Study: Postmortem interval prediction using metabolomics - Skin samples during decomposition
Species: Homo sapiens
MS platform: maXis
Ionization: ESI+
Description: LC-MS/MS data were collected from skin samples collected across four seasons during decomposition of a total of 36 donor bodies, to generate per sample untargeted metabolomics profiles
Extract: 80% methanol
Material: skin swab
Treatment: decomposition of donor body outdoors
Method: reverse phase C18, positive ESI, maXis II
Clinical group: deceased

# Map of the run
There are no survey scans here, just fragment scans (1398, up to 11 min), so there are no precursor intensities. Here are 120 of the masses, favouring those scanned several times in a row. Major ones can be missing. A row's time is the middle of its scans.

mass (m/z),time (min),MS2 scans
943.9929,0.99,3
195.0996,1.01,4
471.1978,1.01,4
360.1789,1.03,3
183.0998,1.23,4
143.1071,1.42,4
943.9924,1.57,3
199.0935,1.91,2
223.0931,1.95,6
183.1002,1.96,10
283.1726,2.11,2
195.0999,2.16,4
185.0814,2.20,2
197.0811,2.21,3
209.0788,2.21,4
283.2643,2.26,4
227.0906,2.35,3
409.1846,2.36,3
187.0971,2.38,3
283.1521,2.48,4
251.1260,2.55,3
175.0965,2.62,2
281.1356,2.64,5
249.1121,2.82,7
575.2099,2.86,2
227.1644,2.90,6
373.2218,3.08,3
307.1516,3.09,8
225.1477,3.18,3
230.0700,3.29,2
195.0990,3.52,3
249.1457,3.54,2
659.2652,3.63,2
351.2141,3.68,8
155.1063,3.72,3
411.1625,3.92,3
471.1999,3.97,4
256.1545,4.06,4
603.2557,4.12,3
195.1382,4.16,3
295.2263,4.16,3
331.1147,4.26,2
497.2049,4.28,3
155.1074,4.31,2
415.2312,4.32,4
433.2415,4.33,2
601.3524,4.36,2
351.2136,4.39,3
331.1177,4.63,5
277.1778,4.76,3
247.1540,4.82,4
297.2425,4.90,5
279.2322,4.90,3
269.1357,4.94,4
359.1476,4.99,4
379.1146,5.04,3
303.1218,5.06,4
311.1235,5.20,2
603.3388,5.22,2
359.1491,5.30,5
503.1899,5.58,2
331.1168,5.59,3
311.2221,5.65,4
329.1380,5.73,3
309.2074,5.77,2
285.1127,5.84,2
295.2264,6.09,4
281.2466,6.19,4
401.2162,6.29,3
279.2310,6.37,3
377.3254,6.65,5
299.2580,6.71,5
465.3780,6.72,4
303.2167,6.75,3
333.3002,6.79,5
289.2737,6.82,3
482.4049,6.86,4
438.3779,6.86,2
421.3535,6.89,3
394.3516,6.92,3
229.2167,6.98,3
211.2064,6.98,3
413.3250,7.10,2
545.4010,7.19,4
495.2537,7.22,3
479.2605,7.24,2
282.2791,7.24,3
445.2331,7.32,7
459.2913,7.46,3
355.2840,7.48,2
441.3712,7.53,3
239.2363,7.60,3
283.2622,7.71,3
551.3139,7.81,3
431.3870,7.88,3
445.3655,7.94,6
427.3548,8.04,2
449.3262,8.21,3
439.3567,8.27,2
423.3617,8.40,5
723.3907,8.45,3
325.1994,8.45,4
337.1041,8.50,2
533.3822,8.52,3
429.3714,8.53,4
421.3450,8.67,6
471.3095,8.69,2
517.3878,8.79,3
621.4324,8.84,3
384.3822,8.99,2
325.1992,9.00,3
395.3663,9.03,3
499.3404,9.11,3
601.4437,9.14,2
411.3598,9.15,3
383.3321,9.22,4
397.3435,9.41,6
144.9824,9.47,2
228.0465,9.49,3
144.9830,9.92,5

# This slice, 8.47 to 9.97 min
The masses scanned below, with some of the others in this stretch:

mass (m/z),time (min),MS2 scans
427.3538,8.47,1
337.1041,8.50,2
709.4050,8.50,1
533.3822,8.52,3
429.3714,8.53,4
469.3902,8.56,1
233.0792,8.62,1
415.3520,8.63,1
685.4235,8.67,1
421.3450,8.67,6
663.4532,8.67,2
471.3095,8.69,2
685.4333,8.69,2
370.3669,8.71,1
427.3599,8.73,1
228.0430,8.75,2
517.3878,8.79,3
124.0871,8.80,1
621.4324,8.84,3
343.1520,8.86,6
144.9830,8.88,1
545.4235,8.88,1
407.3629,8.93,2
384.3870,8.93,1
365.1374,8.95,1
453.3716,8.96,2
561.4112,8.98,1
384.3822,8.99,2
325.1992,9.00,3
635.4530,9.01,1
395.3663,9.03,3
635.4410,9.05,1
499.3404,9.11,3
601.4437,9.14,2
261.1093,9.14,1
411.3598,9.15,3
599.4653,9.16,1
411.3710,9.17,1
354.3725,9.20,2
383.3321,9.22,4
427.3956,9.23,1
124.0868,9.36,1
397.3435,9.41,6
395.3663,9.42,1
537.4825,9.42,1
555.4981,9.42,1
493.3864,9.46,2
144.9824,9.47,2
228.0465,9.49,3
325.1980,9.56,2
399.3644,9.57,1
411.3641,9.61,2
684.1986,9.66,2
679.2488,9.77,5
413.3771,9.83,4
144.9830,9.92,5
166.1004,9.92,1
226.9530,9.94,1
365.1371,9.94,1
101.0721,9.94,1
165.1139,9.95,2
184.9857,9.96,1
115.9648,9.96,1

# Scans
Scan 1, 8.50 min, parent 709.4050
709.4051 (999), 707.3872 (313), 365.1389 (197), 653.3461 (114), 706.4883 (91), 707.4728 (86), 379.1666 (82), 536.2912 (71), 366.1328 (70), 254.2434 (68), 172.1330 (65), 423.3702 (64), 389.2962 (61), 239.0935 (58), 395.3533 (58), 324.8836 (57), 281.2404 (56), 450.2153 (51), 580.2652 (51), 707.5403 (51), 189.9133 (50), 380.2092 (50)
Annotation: Best ion formula, uncertain: C41H53N6O5+. Estimated probability 0.52.
Fragment ions: m/z 172.1330 C9H18NO2+; m/z 389.2962 C27H37N2+; m/z 653.3461 C37H45N6O5+; m/z 709.4051 C41H53N6O5+ precursor

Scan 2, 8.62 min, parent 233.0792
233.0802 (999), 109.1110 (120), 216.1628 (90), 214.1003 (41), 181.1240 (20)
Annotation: Best ion formula, uncertain: C11H14NaO4+. A better scan would help confirm this.

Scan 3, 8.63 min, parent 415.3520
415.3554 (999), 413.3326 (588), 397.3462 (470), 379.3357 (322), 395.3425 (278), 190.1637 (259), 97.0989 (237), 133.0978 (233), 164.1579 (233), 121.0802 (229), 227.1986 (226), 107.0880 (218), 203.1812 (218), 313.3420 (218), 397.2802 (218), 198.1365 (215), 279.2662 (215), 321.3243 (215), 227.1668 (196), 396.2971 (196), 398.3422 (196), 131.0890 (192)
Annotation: Best ion formula, uncertain: C28H47O2+. A better scan would help confirm this. Much of the strong signal is not assigned to this ion.

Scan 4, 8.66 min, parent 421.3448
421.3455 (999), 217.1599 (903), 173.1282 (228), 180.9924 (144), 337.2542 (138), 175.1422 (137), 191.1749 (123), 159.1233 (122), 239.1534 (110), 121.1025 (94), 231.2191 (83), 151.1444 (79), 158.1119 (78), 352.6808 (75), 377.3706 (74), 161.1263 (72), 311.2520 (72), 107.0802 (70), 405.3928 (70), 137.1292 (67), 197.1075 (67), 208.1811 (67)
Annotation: Best ion formula, uncertain: C30H45O+. A better scan would help confirm this. Estimated probability 0.81.
Fragment ions: m/z 121.1025 C9H13+; m/z 217.1599 C15H21O+; m/z 337.2542 C24H33O+; m/z 421.3455 C30H45O+ precursor

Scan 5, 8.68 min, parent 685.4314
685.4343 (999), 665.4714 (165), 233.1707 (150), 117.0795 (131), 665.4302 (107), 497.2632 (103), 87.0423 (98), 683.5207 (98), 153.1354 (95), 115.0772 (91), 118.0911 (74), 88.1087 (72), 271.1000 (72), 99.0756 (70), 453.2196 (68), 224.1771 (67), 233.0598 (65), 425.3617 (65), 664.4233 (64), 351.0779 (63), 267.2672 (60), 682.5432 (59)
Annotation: Ion formula C42H63NaO4P+; adduct and structure open. Another ion of the same compound would help confirm this.

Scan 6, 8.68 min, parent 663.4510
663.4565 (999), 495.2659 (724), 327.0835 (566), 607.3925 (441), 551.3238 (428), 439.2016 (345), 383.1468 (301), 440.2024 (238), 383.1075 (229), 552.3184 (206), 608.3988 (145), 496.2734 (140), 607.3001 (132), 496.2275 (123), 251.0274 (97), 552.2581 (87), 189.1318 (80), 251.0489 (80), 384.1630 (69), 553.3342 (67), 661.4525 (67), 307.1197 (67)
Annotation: Likely Tris(2,4-di-tert-butylphenyl)phosphate, CC(C)(C)c1ccc(OP(=O)(Oc2ccc(C(C)(C)C)cc2C(C)(C)C)Oc2ccc(C(C)(C)C)cc2C(C)(C)C)c(C(C)(C)C)c1 (C42H63O4P, [M+H]+). Estimated probability 0.78. Likely class: Organic phosphoric acids and derivatives.
Fragment ions: m/z 439.2016 C26H32O4P+; m/z 495.2659 C30H40O4P+; m/z 551.3238 C34H48O4P+; m/z 607.3925 C38H56O4P+
Possible structures for C42H63O4P [M+H]+ (probability): Tris(2,4-di-tert-butylphenyl)phosphate, CC(C)(C)c1ccc(OP(=O)(Oc2ccc(C(C)(C)C)cc2C(C)(C)C)Oc2ccc(C(C)(C)C)cc2C(C)(C)C)c(C(C)(C)C)c1: 0.78; something else: 0.22

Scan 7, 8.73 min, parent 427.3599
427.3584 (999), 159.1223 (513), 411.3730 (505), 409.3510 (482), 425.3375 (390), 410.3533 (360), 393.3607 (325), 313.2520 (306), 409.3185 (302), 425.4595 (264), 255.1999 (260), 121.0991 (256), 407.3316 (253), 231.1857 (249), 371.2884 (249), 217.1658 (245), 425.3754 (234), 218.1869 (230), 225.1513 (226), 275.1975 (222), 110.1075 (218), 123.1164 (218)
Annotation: Best ion formula, uncertain: C29H47O2+. A better scan would help confirm this. Much of the strong signal is not assigned to this ion.

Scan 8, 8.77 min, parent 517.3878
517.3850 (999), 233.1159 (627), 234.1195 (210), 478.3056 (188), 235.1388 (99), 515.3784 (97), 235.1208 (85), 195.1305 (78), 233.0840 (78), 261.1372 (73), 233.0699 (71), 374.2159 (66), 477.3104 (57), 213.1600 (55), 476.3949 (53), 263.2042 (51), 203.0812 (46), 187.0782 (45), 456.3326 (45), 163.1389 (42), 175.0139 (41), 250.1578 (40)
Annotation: Best ion formula, uncertain: C30H54NaO5+. A better scan would help confirm this.

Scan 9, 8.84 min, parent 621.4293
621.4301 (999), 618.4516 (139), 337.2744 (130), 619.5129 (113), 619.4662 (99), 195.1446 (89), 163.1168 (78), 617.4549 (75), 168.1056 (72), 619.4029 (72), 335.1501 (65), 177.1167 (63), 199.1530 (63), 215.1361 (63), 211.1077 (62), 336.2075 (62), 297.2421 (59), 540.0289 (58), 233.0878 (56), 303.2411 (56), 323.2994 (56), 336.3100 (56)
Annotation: Ion formula C34H62NaO8+; adduct and structure open. Another ion of the same compound would help confirm this.

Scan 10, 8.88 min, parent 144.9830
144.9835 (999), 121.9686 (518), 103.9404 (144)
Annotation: Ion formula C5H2N2NaS+; adduct and structure open. A better scan would help confirm this.

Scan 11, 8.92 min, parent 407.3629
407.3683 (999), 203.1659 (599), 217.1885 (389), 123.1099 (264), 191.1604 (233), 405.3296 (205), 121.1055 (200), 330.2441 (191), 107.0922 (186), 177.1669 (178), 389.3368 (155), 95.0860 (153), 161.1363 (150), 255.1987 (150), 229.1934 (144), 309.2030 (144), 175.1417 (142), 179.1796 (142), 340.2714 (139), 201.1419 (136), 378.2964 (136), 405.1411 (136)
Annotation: Best ion formula, uncertain: C30H47+. A better scan would help confirm this. Much of the strong signal is not assigned to this ion.

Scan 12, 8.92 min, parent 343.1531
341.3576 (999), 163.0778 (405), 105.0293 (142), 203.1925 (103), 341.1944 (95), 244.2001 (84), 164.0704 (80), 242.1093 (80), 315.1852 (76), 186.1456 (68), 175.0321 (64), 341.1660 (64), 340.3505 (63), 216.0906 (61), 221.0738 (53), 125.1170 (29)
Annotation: Ion formula C20H23O5+; adduct and structure open. A better scan would help confirm this. Much of the strong signal is not assigned to this ion.

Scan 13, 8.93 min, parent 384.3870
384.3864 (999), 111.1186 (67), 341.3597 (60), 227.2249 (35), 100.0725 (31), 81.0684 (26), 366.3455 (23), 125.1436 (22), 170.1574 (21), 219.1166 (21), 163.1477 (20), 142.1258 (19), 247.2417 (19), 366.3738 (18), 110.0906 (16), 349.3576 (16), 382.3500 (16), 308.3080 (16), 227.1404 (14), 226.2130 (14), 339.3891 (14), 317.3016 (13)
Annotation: Best ion formula, uncertain: C24H50NO2+. A better scan would help confirm this.

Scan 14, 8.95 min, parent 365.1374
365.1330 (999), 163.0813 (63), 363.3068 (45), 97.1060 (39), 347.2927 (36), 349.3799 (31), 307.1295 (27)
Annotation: Best ion formula, uncertain: C20H22NaO5+. Another ion of the same compound would help confirm this.

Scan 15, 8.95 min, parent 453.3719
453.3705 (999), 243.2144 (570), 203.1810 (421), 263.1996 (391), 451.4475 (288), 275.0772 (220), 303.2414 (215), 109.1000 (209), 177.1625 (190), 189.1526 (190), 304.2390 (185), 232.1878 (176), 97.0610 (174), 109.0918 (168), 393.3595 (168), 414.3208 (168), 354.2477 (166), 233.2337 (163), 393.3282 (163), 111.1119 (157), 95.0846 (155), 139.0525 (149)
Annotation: Ion formula C31H49O2+; adduct and structure open. A better scan would help confirm this. Much of the strong signal is not assigned to this ion.

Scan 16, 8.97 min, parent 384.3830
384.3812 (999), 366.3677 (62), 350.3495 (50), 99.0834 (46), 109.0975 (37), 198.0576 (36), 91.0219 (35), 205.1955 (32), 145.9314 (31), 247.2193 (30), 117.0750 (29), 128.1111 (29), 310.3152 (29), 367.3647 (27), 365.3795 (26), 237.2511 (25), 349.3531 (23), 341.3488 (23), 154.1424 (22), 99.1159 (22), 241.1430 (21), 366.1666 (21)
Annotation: Best ion formula, uncertain: C24H50NO2+. A better scan would help confirm this.

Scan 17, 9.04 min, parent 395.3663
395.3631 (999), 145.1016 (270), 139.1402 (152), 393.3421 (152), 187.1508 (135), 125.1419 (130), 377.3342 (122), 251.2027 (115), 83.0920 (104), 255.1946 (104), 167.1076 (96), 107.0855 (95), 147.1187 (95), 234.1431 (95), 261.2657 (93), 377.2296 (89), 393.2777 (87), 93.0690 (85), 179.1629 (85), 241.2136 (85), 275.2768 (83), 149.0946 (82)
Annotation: Best ion formula, uncertain: C29H47+. A better scan would help confirm this.

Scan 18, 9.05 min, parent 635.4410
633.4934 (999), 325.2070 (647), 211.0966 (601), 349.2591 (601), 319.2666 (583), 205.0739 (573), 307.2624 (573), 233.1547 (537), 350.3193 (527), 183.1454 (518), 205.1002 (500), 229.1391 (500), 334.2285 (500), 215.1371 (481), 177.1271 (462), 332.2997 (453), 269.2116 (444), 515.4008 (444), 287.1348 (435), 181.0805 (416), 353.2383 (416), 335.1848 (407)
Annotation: Best ion formula, uncertain: C35H64NaO8+. Another ion of the same compound would help confirm this. Estimated probability 0.69.
Fragment ions: m/z 177.1271 C12H17O+; m/z 229.1391 C10H22NaO4+; m/z 233.1547 C15H21O2+; m/z 319.2666 C21H35O2+; m/z 349.2591 C18H37O6+

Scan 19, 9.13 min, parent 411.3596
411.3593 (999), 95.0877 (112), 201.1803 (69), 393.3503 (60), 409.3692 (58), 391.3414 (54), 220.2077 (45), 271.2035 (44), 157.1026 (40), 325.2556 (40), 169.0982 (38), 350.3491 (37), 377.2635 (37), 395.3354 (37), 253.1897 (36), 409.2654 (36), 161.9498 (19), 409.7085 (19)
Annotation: Best ion formula, uncertain: C29H47O+. A better scan would help confirm this.

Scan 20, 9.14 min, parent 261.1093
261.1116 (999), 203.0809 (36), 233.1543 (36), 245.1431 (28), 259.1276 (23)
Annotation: Ion formula C13H18NaO4+; adduct and structure open. Another ion of the same compound would help confirm this.

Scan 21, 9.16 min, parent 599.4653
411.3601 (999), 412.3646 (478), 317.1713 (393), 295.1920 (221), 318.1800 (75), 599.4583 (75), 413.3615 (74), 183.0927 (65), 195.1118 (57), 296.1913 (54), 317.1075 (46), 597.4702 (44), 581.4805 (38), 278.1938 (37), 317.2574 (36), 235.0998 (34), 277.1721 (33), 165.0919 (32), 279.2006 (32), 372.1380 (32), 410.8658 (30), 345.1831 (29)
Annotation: Best ion formula, uncertain: C38H63O5+. A better scan would help confirm this. Estimated probability 0.72.
Fragment ions: m/z 295.1920 C17H27O4+; m/z 411.3601 C29H47O+; m/z 413.3615 C25H49O4+
Possible structures for C38H62O5 [M+H]+ (probability): CCC(CCC(C)C1CCC2C3C(=O)C=C4CC(OC(=O)CCCCCCCC(=O)O)CCC4(C)C3CCC12C)C(C)C (in silico): 0.10; something else: 0.90

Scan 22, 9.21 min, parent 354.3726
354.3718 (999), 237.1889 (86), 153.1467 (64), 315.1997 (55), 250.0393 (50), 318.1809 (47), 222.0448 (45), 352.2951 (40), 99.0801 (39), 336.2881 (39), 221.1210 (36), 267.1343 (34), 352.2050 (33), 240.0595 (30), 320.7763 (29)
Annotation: Best ion formula, uncertain: C23H48NO+. A better scan would help confirm this.

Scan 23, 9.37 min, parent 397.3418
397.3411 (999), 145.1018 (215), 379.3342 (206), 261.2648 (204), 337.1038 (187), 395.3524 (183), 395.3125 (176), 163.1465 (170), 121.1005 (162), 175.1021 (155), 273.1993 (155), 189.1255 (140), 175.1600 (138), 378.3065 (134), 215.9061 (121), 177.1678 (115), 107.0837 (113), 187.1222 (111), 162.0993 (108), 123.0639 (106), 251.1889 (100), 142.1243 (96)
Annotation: Losses from the precursor: H2O to 379.3342. Low-mass fragments fit 145.1018 C11H13+, 142.1243 C8H16NO+. No formula scored well. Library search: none.

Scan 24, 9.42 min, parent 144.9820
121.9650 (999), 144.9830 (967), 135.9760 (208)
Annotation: Best ion formula, uncertain: C2H7ClO3P+. Much of the strong signal is not assigned to this ion.

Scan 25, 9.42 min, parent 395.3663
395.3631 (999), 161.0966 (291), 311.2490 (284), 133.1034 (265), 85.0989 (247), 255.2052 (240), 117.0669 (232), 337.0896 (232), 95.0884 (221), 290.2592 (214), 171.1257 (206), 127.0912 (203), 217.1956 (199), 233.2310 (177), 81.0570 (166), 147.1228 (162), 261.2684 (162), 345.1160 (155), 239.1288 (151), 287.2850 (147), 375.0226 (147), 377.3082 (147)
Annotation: Best ion formula, uncertain: C29H47+. A better scan would help confirm this. Much of the strong signal is not assigned to this ion.

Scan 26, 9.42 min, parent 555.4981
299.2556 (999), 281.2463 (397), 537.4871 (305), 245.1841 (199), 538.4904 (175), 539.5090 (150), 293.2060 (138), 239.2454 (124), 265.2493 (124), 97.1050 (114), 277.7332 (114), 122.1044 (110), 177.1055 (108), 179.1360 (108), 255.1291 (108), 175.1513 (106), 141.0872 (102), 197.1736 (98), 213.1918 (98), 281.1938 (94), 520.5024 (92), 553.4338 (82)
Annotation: Ion C34H67O5+, likely [M+H]+ of C34H66O5; structure open. Estimated probability 0.75. Likely class: Glycerolipids.
Fragment ions: m/z 281.2463 C18H33O2+; m/z 299.2556 C18H35O3+; m/z 537.4871 C34H65O4+

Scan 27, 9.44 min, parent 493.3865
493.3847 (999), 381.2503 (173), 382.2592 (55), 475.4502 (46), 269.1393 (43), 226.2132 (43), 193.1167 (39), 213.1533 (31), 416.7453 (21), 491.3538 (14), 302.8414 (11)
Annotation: Best ion formula, uncertain: C28H54NaO5+. A better scan would help confirm this.

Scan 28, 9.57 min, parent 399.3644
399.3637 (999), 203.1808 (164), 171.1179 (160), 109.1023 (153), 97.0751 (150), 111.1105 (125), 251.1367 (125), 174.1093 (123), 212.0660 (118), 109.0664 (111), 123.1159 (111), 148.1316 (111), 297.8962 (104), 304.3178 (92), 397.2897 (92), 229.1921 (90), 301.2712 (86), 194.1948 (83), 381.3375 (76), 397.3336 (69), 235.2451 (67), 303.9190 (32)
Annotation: Low-mass fragments fit 148.1316 C7H18NO2+, 109.1023 C8H13+, 109.0664 C7H9O+. No formula scored well. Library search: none.

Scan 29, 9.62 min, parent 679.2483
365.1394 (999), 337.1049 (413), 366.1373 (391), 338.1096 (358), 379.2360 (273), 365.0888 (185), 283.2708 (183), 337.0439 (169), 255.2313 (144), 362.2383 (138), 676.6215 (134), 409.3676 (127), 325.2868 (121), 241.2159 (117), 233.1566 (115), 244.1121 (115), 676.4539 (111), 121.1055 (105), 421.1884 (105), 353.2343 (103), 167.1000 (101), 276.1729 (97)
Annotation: No formula scored well. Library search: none.

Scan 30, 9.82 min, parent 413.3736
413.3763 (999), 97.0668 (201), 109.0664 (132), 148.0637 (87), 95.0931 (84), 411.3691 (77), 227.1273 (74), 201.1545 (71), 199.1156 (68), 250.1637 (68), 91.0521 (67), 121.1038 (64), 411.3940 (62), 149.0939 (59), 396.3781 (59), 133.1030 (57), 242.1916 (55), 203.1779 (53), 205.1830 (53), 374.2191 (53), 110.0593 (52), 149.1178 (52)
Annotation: Best ion formula, uncertain: C29H49O+. A better scan would help confirm this.

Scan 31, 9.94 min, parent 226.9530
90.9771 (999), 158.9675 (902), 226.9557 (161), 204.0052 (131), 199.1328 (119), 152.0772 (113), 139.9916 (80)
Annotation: Reads as salt cluster ion. A better scan would help confirm this. Estimated probability 0.94.

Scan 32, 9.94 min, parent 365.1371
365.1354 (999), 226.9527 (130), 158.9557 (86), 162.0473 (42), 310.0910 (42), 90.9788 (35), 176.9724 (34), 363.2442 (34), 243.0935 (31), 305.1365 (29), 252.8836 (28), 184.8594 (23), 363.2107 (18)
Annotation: Best ion formula, uncertain: C20H22NaO5+. Another ion of the same compound would help confirm this.

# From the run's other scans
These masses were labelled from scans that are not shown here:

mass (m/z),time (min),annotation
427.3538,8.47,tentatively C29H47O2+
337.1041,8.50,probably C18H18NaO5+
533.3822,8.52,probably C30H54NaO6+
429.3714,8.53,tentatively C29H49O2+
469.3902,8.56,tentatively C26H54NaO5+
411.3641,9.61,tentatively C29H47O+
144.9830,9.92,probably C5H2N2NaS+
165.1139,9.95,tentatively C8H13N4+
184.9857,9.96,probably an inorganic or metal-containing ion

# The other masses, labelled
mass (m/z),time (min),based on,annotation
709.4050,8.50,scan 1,tentatively C41H53N6O5+
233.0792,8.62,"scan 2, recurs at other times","tentatively C11H14NaO4+ (perhaps background, or a peak's tail)"
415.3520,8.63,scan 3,tentatively C28H47O2+ (the spectrum may be mixed)
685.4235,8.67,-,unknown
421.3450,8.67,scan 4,tentatively C30H45O+
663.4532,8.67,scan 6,"likely Tris(2,4-di-tert-butylphenyl)phosphate, C42H63O4P [M+H]+, usually a lab contaminant"
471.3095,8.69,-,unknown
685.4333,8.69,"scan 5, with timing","probably [M+Na]+ of the molecule that gives 663.4532 (likely Tris(2,4-di-tert-butylphenyl)phosphate), usually a lab contaminant"
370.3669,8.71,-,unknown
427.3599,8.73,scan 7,tentatively C29H47O2+ (the spectrum may be mixed)
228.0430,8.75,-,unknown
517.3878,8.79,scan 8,tentatively C30H54NaO5+
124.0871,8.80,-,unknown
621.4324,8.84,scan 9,probably C34H62NaO8+
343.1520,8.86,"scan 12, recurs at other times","probably C20H23O5+ (the spectrum may be mixed) (perhaps background, or a peak's tail)"
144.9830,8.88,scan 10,probably C5H2N2NaS+
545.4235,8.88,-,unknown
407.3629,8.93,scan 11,tentatively C30H47+ (the spectrum may be mixed)
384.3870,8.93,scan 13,tentatively C24H50NO2+
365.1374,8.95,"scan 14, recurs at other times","tentatively C20H22NaO5+ (perhaps background, or a peak's tail)"
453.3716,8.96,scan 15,probably C31H49O2+ (the spectrum may be mixed)
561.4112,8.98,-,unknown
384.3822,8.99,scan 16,tentatively C24H50NO2+
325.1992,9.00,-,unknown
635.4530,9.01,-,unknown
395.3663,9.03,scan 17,tentatively C29H47+
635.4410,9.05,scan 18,tentatively C35H64NaO8+
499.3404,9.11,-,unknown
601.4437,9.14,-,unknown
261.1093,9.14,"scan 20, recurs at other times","probably C13H18NaO4+ (perhaps background, or a peak's tail)"
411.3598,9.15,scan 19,tentatively C29H47O+
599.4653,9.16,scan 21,tentatively C38H63O5+
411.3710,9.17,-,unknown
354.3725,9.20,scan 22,tentatively C23H48NO+
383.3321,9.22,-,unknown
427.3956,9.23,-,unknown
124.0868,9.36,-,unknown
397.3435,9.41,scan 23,unknown
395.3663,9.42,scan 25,tentatively C29H47+ (the spectrum may be mixed)
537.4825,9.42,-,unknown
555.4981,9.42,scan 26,probably C34H66O5 [M+H]+
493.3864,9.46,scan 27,tentatively C28H54NaO5+
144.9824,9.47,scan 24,tentatively C2H7ClO3P+ (the spectrum may be mixed)
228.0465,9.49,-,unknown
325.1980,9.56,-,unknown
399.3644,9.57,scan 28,unknown
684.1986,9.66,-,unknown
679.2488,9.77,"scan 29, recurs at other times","unknown (perhaps background, or a peak's tail)"
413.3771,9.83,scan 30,tentatively C29H49O+
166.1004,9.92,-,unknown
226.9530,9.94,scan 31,probably a salt cluster ion
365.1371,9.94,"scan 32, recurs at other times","tentatively C20H22NaO5+ (perhaps background, or a peak's tail)"
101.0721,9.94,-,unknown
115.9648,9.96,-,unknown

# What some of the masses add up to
- At 8.67 min, 2 masses probably come from one molecule, likely Tris(2,4-di-tert-butylphenyl)phosphate (C42H63O4P), usually a lab contaminant: 663.4532 [M+H]+ and 685.4333 [M+Na]+.